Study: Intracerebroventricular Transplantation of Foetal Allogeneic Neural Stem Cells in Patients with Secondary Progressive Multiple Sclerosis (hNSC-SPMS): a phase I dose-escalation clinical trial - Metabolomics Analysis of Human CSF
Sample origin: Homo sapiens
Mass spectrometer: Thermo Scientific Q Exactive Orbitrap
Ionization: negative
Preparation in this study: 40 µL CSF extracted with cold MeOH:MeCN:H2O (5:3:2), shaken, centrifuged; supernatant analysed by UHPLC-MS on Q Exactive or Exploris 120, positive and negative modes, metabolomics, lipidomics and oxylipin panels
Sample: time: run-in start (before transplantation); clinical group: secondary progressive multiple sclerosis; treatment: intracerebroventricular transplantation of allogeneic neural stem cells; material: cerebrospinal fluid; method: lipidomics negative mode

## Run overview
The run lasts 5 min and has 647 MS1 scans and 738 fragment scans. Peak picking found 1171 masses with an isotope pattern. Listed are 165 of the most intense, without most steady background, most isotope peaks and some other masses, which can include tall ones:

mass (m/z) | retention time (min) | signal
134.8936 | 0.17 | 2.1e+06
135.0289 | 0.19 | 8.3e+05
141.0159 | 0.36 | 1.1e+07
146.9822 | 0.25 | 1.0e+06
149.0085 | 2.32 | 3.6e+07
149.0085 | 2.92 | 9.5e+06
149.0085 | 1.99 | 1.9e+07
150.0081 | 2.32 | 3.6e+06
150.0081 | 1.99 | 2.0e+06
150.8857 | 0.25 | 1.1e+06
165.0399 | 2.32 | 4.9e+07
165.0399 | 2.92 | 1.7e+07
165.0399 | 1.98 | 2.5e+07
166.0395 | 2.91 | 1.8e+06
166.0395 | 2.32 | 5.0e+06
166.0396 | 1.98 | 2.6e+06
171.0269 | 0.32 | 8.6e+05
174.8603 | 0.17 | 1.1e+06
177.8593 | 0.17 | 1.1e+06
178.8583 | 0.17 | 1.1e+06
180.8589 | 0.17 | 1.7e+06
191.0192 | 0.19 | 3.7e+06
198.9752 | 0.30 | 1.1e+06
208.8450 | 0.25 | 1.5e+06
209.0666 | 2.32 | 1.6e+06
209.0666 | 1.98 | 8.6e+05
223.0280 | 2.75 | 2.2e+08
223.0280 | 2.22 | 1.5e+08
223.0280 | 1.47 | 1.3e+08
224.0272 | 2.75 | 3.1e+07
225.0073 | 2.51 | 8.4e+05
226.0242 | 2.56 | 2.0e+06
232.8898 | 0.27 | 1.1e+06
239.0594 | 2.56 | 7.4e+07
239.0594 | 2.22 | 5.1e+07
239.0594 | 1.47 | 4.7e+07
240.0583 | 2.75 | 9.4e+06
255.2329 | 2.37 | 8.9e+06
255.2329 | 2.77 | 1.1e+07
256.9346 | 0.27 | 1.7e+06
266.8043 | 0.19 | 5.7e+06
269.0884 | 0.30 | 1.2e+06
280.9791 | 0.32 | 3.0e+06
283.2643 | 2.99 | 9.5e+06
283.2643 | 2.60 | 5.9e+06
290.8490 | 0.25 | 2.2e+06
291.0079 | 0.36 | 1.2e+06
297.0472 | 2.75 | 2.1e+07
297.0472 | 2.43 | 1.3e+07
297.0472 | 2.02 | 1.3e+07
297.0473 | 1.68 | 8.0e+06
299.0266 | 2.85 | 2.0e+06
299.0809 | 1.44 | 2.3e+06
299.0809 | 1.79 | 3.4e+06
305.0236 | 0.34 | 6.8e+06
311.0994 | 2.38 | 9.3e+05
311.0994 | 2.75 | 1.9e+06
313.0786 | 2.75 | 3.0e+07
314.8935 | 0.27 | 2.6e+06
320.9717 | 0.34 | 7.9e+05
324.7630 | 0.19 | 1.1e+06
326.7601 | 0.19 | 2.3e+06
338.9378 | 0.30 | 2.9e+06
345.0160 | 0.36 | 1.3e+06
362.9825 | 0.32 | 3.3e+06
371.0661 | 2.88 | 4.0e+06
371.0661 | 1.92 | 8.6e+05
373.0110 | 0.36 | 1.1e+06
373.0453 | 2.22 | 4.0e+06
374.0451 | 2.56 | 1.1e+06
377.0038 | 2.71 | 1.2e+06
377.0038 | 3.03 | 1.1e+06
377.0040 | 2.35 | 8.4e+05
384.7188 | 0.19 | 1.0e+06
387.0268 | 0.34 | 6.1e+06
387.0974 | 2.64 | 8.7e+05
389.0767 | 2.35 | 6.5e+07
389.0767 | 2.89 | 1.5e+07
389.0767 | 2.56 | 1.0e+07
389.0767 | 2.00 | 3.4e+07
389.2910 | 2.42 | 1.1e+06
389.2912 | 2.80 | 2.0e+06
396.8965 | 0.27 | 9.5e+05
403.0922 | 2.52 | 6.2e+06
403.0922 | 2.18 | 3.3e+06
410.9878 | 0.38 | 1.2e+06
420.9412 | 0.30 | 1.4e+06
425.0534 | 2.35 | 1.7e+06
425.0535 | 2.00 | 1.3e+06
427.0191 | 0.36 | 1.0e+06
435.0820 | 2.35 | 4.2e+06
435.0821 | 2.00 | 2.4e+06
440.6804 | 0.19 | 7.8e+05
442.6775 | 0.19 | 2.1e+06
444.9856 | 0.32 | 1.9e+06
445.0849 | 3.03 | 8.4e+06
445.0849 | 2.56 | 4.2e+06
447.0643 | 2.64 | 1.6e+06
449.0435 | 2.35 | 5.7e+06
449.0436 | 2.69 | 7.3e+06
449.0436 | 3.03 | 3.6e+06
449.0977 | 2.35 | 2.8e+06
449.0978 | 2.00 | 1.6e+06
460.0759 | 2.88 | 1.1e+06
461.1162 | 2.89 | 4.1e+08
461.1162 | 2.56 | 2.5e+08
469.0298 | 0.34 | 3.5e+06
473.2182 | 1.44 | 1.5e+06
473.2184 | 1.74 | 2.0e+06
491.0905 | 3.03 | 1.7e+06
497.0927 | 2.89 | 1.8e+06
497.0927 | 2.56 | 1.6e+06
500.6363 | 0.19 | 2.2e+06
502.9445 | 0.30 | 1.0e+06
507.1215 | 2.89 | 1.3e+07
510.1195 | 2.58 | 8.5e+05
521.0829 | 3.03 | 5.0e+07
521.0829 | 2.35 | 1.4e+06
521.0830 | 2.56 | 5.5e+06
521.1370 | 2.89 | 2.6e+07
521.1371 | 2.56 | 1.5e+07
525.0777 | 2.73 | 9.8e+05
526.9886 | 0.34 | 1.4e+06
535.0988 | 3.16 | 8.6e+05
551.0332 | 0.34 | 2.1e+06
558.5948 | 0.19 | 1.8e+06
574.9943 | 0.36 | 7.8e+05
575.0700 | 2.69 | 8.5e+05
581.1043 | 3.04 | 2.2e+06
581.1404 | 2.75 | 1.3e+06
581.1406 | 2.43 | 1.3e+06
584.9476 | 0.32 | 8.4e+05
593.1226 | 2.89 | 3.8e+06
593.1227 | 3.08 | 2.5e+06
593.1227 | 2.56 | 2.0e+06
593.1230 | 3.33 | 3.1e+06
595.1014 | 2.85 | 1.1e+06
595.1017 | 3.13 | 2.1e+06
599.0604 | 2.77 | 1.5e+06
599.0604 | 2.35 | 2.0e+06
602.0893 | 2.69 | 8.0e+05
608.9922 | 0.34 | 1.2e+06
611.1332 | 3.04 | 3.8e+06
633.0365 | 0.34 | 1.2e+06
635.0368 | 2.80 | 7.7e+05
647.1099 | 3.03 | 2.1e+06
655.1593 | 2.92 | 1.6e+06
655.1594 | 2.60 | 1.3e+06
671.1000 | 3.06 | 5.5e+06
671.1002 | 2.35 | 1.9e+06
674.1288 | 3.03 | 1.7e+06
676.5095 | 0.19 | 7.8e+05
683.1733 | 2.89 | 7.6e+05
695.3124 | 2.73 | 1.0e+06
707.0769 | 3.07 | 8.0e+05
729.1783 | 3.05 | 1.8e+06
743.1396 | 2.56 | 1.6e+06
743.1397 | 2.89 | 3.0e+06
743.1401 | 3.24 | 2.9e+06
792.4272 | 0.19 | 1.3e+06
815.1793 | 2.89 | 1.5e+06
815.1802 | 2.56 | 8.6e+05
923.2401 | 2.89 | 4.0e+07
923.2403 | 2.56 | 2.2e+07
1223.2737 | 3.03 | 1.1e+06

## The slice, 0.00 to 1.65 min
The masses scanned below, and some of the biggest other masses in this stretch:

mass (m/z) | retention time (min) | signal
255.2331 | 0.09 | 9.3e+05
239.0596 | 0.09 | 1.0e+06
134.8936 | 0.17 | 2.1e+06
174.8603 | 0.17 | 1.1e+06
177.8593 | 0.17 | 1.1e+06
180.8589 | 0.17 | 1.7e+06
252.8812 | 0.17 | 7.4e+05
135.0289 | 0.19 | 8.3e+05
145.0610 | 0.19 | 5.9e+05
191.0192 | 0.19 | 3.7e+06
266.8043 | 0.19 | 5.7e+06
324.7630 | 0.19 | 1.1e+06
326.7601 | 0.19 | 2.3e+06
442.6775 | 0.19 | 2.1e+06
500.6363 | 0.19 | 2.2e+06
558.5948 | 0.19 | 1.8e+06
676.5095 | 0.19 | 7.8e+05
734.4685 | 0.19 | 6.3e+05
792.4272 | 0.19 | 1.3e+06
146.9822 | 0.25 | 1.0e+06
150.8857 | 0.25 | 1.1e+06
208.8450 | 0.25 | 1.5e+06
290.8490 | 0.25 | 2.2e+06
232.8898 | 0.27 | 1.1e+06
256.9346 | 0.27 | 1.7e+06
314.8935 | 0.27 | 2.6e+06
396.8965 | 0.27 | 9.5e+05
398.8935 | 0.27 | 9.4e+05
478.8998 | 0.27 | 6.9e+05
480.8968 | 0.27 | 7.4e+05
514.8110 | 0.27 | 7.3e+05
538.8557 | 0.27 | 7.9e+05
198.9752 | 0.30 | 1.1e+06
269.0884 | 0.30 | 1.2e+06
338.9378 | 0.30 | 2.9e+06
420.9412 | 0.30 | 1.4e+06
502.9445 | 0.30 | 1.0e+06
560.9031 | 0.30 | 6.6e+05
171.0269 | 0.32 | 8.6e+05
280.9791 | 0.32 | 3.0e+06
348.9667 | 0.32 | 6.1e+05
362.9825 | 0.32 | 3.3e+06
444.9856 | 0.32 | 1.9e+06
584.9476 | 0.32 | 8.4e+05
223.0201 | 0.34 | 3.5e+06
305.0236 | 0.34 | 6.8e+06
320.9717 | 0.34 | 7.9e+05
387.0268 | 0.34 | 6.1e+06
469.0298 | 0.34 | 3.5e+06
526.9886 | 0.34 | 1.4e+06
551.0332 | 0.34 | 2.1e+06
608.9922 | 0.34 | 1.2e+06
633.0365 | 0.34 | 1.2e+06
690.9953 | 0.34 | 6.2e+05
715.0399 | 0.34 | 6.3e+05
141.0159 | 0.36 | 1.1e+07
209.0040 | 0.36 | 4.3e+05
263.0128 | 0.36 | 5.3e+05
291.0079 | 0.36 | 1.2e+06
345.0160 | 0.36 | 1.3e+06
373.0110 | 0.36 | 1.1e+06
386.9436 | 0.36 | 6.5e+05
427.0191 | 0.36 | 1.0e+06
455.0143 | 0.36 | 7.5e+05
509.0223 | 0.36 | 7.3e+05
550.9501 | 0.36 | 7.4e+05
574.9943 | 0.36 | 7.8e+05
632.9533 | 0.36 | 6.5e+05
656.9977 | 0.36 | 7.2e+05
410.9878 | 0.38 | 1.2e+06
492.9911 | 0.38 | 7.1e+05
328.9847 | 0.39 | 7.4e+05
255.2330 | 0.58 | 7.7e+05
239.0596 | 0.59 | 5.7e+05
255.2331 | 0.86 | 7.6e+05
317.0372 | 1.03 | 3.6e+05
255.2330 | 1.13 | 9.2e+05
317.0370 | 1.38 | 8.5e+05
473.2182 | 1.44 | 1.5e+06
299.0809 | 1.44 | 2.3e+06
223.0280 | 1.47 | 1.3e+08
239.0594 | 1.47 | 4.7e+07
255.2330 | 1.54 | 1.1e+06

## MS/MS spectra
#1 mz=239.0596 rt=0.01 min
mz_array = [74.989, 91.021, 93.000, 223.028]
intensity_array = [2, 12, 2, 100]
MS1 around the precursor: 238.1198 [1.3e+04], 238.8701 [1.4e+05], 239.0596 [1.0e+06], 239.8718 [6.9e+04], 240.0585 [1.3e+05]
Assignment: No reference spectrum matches. Ranked ion formulas (unconfirmed): C8H15O6S- 0.32.

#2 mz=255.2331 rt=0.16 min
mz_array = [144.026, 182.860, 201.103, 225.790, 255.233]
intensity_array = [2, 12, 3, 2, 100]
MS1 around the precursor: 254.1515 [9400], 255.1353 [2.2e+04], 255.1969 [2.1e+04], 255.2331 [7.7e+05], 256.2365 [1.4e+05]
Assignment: Ion formula C16H31O2-; adduct and structure open.

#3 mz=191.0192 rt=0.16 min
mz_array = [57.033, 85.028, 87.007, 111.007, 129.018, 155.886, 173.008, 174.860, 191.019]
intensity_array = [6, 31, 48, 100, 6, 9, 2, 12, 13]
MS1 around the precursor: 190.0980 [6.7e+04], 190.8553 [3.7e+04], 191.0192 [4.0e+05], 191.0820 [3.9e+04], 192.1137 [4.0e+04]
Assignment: Ion formula C6H7O7-; adduct and structure open. A better scan would help confirm this.

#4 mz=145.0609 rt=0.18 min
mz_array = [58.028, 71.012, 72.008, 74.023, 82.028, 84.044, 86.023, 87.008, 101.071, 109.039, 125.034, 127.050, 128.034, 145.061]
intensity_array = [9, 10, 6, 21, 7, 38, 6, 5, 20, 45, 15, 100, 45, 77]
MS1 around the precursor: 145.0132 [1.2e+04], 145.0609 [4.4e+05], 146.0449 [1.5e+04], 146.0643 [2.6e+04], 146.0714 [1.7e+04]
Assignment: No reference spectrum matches. Formula: undetermined. Precursor loses NH3 to 128.034, H2O to 127.050, 2 H2O to 109.039, CO2 to 101.071.

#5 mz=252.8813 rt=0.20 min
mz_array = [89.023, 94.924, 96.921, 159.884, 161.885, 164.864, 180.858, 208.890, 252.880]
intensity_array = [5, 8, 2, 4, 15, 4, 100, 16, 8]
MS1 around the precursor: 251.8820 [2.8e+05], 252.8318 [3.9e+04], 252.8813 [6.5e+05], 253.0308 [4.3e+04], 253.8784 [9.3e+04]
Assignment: Likely inorganic or metal-containing ion. Confidence 0.80.

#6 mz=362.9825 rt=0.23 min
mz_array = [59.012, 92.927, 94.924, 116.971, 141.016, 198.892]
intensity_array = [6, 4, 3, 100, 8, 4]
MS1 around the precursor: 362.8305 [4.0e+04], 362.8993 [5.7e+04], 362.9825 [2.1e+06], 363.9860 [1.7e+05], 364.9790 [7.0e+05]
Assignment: Reads as salt cluster ion (C8H12O8ClNa4-). Confidence 0.97.

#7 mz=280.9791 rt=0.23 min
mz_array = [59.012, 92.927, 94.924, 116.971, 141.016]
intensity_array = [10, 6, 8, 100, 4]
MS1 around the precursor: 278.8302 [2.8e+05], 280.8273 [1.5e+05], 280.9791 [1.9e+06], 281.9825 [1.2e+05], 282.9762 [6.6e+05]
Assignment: Reads as salt cluster ion (C6H9O6ClNa3-). Confidence 0.95.

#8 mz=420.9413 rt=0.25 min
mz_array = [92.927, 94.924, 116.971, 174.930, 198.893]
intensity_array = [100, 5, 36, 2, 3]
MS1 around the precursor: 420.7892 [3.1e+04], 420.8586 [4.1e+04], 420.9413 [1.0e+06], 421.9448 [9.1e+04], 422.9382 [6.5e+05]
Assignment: Likely inorganic or metal-containing ion. Confidence 0.80.

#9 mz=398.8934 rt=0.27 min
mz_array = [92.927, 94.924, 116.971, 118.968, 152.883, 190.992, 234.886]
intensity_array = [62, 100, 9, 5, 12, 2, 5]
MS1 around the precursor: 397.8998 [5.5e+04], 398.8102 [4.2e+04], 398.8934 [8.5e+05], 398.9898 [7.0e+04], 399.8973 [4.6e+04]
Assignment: Likely inorganic or metal-containing ion. Confidence 0.80.

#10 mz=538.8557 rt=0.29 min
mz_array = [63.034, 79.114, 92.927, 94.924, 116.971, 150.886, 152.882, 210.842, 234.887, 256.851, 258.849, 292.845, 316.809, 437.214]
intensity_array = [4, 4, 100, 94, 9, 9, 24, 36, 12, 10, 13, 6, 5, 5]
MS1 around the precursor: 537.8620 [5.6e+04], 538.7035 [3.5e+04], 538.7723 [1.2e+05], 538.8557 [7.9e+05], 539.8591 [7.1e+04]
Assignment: Likely inorganic or metal-containing ion. Confidence 0.80.

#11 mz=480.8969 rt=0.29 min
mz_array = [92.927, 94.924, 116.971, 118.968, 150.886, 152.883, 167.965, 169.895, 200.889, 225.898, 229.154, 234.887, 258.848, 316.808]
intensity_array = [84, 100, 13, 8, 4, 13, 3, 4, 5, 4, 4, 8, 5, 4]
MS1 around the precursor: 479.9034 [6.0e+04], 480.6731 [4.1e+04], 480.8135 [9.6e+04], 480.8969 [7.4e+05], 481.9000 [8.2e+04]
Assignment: Likely inorganic or metal-containing ion. Confidence 0.80.

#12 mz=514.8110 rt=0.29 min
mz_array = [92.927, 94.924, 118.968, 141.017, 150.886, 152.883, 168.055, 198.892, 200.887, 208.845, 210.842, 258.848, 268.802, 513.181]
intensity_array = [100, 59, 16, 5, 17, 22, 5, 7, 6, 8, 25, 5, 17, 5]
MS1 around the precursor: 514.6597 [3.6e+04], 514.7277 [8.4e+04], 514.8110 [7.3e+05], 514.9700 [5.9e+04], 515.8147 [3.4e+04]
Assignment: Likely inorganic or metal-containing ion. Confidence 0.80.

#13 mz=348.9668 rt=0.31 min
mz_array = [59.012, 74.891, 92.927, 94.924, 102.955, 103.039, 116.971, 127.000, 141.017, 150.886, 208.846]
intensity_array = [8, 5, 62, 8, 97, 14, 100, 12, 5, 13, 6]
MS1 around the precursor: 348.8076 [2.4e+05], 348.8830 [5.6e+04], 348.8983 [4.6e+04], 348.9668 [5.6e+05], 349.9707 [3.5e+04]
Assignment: Likely inorganic or metal-containing ion. Confidence 0.65.

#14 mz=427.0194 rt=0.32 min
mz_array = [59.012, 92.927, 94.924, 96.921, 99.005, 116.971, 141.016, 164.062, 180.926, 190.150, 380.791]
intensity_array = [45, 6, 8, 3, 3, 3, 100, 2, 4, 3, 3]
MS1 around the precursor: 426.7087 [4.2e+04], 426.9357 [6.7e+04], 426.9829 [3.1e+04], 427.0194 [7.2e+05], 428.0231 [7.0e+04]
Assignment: Reads as salt cluster ion (C10H16O11Na5-). A better scan would help confirm this. Confidence 0.86.

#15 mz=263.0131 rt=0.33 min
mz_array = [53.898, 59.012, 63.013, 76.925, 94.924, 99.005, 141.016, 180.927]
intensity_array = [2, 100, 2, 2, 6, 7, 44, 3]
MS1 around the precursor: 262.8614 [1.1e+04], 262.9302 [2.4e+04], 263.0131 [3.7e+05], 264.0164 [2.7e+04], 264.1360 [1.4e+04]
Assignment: Reads as salt cluster ion (C6H10O7Na3-). Confidence 0.97.

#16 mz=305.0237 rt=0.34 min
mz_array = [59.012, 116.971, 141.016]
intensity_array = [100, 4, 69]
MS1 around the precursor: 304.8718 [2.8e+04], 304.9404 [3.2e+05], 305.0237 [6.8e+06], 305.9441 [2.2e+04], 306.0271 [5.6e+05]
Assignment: Reads as salt cluster ion (C8H12O8Na3-). A better scan would help confirm this. Confidence 0.95.

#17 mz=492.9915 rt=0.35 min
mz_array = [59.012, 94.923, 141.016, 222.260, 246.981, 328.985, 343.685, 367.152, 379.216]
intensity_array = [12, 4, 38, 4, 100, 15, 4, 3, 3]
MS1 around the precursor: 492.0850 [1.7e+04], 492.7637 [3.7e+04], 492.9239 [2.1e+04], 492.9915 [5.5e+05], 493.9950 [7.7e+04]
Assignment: Likely inorganic or metal-containing ion. Confidence 0.80.

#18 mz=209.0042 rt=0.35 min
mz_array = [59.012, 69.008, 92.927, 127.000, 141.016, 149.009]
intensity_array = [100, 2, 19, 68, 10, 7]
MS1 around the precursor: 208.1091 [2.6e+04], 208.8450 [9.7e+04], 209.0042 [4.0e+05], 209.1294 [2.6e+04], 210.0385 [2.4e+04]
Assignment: Reads as salt cluster ion (C5H7O6Na2-). Confidence 0.97.

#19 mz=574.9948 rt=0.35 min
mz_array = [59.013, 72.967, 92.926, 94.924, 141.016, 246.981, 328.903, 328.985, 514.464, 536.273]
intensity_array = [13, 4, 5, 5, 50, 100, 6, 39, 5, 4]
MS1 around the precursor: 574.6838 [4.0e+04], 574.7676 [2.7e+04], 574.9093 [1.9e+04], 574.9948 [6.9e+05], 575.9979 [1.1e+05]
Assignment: Likely inorganic or metal-containing ion. Confidence 0.80.

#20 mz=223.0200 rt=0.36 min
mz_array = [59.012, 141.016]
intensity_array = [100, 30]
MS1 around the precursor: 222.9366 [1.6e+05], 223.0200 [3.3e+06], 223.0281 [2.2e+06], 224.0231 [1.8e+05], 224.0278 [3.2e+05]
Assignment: Reads as salt cluster ion (C6H9O6Na2-). Confidence 0.97.

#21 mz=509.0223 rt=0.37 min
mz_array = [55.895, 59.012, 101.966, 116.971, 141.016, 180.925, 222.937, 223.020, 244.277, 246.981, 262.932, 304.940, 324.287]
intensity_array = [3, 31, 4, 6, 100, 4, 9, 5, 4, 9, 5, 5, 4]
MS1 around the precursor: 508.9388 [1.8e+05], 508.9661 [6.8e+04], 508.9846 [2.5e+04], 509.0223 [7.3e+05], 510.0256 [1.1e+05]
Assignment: Reads as salt cluster ion (C12H19O13Na6-). Confidence 0.65.

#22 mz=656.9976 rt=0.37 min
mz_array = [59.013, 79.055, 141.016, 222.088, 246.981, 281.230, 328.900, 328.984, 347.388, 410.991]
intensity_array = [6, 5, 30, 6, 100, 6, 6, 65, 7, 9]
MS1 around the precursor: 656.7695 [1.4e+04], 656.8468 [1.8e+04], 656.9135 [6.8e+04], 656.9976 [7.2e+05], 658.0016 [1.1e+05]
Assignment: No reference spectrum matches. Ranked ion formulas (unconfirmed): C14H19N4O22P2- 0.73. If C14H19N4O22P2-: fragment formulas: 222.088 C10H12N3O3-, 79.055 C6H7-.

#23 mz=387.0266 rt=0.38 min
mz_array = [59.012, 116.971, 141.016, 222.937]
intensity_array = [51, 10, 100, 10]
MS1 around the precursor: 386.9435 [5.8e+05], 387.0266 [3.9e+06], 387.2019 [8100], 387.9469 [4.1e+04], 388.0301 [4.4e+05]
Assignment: Reads as salt cluster ion (C10H15O10Na4-). Confidence 0.85.

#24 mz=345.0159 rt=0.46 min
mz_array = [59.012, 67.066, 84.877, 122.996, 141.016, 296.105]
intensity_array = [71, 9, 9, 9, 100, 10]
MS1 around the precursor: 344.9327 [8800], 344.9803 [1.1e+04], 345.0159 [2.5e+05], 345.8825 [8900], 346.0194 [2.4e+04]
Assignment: Reads as salt cluster ion (C8H13O9Na4-). A better scan would help confirm this. Confidence 0.89.

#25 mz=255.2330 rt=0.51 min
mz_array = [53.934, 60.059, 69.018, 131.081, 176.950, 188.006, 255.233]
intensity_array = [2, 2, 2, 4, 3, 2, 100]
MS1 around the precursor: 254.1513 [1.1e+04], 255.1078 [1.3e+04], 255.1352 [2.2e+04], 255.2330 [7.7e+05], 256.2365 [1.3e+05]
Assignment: Ion formula probably C16H31O2-.

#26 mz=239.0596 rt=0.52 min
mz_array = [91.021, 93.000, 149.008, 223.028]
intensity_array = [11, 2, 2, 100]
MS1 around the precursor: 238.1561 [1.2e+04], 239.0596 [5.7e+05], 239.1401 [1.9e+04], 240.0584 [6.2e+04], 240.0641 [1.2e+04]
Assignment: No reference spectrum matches. Ranked ion formulas (unconfirmed): C11H12ClN2O2- 0.19.

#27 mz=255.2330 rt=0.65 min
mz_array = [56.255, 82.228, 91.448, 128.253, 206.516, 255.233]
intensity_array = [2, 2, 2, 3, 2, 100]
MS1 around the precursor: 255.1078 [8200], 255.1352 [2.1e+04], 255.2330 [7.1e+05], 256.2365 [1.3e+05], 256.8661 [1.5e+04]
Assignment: Ion formula C16H31O2-; adduct and structure open. A better scan would help confirm this.

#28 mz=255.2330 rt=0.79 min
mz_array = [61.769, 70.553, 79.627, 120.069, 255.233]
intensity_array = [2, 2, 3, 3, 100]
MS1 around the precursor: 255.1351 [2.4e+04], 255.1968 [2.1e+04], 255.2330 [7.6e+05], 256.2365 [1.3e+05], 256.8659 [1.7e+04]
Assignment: Ion formula C16H31O2-; adduct and structure open. A better scan would help confirm this.

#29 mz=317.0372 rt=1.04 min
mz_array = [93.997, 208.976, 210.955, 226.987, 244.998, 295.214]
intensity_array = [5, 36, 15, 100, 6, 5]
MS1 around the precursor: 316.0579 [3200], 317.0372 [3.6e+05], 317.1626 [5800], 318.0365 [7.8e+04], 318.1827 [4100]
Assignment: Likely inorganic or metal-containing ion. Confidence 0.80.

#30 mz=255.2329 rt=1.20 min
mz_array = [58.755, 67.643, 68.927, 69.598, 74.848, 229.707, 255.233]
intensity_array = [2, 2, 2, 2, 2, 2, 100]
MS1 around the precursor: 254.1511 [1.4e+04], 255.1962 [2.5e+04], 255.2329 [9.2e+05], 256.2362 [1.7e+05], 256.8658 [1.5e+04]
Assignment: Ion formula probably C16H31O2-. A better scan would help confirm this.

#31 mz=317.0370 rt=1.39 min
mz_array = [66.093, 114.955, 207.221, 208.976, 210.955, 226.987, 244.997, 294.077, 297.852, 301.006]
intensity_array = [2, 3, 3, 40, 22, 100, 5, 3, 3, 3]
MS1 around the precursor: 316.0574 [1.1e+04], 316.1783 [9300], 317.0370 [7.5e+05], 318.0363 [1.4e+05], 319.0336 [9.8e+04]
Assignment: Likely inorganic or metal-containing ion. Confidence 0.80.

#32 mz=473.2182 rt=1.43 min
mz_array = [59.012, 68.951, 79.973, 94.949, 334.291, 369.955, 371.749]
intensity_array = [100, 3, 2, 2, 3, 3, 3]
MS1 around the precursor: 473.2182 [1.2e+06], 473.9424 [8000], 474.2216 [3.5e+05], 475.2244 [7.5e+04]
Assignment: Ion formula probably C26H33O8-.

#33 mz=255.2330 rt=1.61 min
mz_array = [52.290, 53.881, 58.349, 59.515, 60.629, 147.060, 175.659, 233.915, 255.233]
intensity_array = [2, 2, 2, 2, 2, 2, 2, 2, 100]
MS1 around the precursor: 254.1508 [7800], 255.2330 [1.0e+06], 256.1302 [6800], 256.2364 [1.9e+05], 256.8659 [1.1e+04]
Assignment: Ion formula probably C16H31O2-. A better scan would help confirm this.

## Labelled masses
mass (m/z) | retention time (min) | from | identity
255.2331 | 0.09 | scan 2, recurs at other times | probably C16H31O2- (perhaps background, or a peak's tail)
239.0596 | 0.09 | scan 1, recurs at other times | unlabelled (perhaps background, or a peak's tail)
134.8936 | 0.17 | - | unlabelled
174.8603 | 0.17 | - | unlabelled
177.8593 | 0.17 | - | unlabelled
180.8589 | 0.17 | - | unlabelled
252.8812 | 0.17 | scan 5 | probably an inorganic or metal-containing ion
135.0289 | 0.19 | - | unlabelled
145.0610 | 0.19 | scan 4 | unlabelled
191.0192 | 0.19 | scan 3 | probably C6H7O7-
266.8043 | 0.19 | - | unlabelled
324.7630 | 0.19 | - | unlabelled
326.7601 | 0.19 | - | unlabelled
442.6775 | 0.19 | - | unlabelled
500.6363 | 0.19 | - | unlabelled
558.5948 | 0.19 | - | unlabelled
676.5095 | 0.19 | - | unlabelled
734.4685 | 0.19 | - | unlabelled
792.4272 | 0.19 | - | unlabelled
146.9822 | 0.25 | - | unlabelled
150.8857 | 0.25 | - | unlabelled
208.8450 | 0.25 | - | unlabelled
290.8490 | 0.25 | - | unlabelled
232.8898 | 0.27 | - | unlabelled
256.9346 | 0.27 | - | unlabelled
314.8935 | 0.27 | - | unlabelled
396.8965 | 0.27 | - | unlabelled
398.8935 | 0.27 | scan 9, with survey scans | probably an isotope peak of 396.8965
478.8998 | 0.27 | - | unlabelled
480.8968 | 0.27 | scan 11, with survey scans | probably an isotope peak of 478.8998
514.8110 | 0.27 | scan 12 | probably an inorganic or metal-containing ion
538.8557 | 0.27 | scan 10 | probably an inorganic or metal-containing ion
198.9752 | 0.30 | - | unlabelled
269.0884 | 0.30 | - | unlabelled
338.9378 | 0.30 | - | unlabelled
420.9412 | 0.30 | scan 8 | probably an inorganic or metal-containing ion
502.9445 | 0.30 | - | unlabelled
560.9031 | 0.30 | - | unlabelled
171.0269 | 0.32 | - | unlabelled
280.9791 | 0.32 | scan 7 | probably a salt cluster ion
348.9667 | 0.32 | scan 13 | probably an inorganic or metal-containing ion
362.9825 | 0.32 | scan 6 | probably a salt cluster ion
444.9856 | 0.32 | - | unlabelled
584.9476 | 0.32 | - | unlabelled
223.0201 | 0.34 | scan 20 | probably a salt cluster ion
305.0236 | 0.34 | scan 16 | probably a salt cluster ion
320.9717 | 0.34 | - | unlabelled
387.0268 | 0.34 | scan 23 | probably a salt cluster ion
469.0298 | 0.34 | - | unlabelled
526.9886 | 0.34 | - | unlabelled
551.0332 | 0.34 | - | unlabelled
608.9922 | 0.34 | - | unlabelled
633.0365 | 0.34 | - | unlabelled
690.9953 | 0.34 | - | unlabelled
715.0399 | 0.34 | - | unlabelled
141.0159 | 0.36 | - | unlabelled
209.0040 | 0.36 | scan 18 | probably a salt cluster ion
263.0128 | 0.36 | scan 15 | probably a salt cluster ion
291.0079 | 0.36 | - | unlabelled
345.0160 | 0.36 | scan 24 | probably a salt cluster ion
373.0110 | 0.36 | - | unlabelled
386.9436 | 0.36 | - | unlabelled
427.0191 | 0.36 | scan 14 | probably a salt cluster ion
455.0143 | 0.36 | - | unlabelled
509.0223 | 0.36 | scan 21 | probably a salt cluster ion
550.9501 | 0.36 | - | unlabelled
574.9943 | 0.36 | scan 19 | probably an inorganic or metal-containing ion
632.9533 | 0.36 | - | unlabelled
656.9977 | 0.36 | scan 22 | unlabelled
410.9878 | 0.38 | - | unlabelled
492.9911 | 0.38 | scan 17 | probably an inorganic or metal-containing ion
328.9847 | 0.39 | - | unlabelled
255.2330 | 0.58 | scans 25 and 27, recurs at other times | tentatively C16H31O2- (perhaps background, or a peak's tail)
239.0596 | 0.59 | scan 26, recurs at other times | unlabelled (perhaps background, or a peak's tail)
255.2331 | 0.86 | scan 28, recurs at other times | probably C16H31O2- (perhaps background, or a peak's tail)
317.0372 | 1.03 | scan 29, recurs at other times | probably an inorganic or metal-containing ion (perhaps background, or a peak's tail)
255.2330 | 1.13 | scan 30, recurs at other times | tentatively C16H31O2- (perhaps background, or a peak's tail)
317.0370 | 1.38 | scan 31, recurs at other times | probably an inorganic or metal-containing ion (perhaps background, or a peak's tail)
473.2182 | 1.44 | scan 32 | tentatively C26H33O8-
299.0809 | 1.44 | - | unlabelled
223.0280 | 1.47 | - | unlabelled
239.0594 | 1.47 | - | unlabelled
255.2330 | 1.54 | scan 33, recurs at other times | tentatively C16H31O2- (perhaps background, or a peak's tail)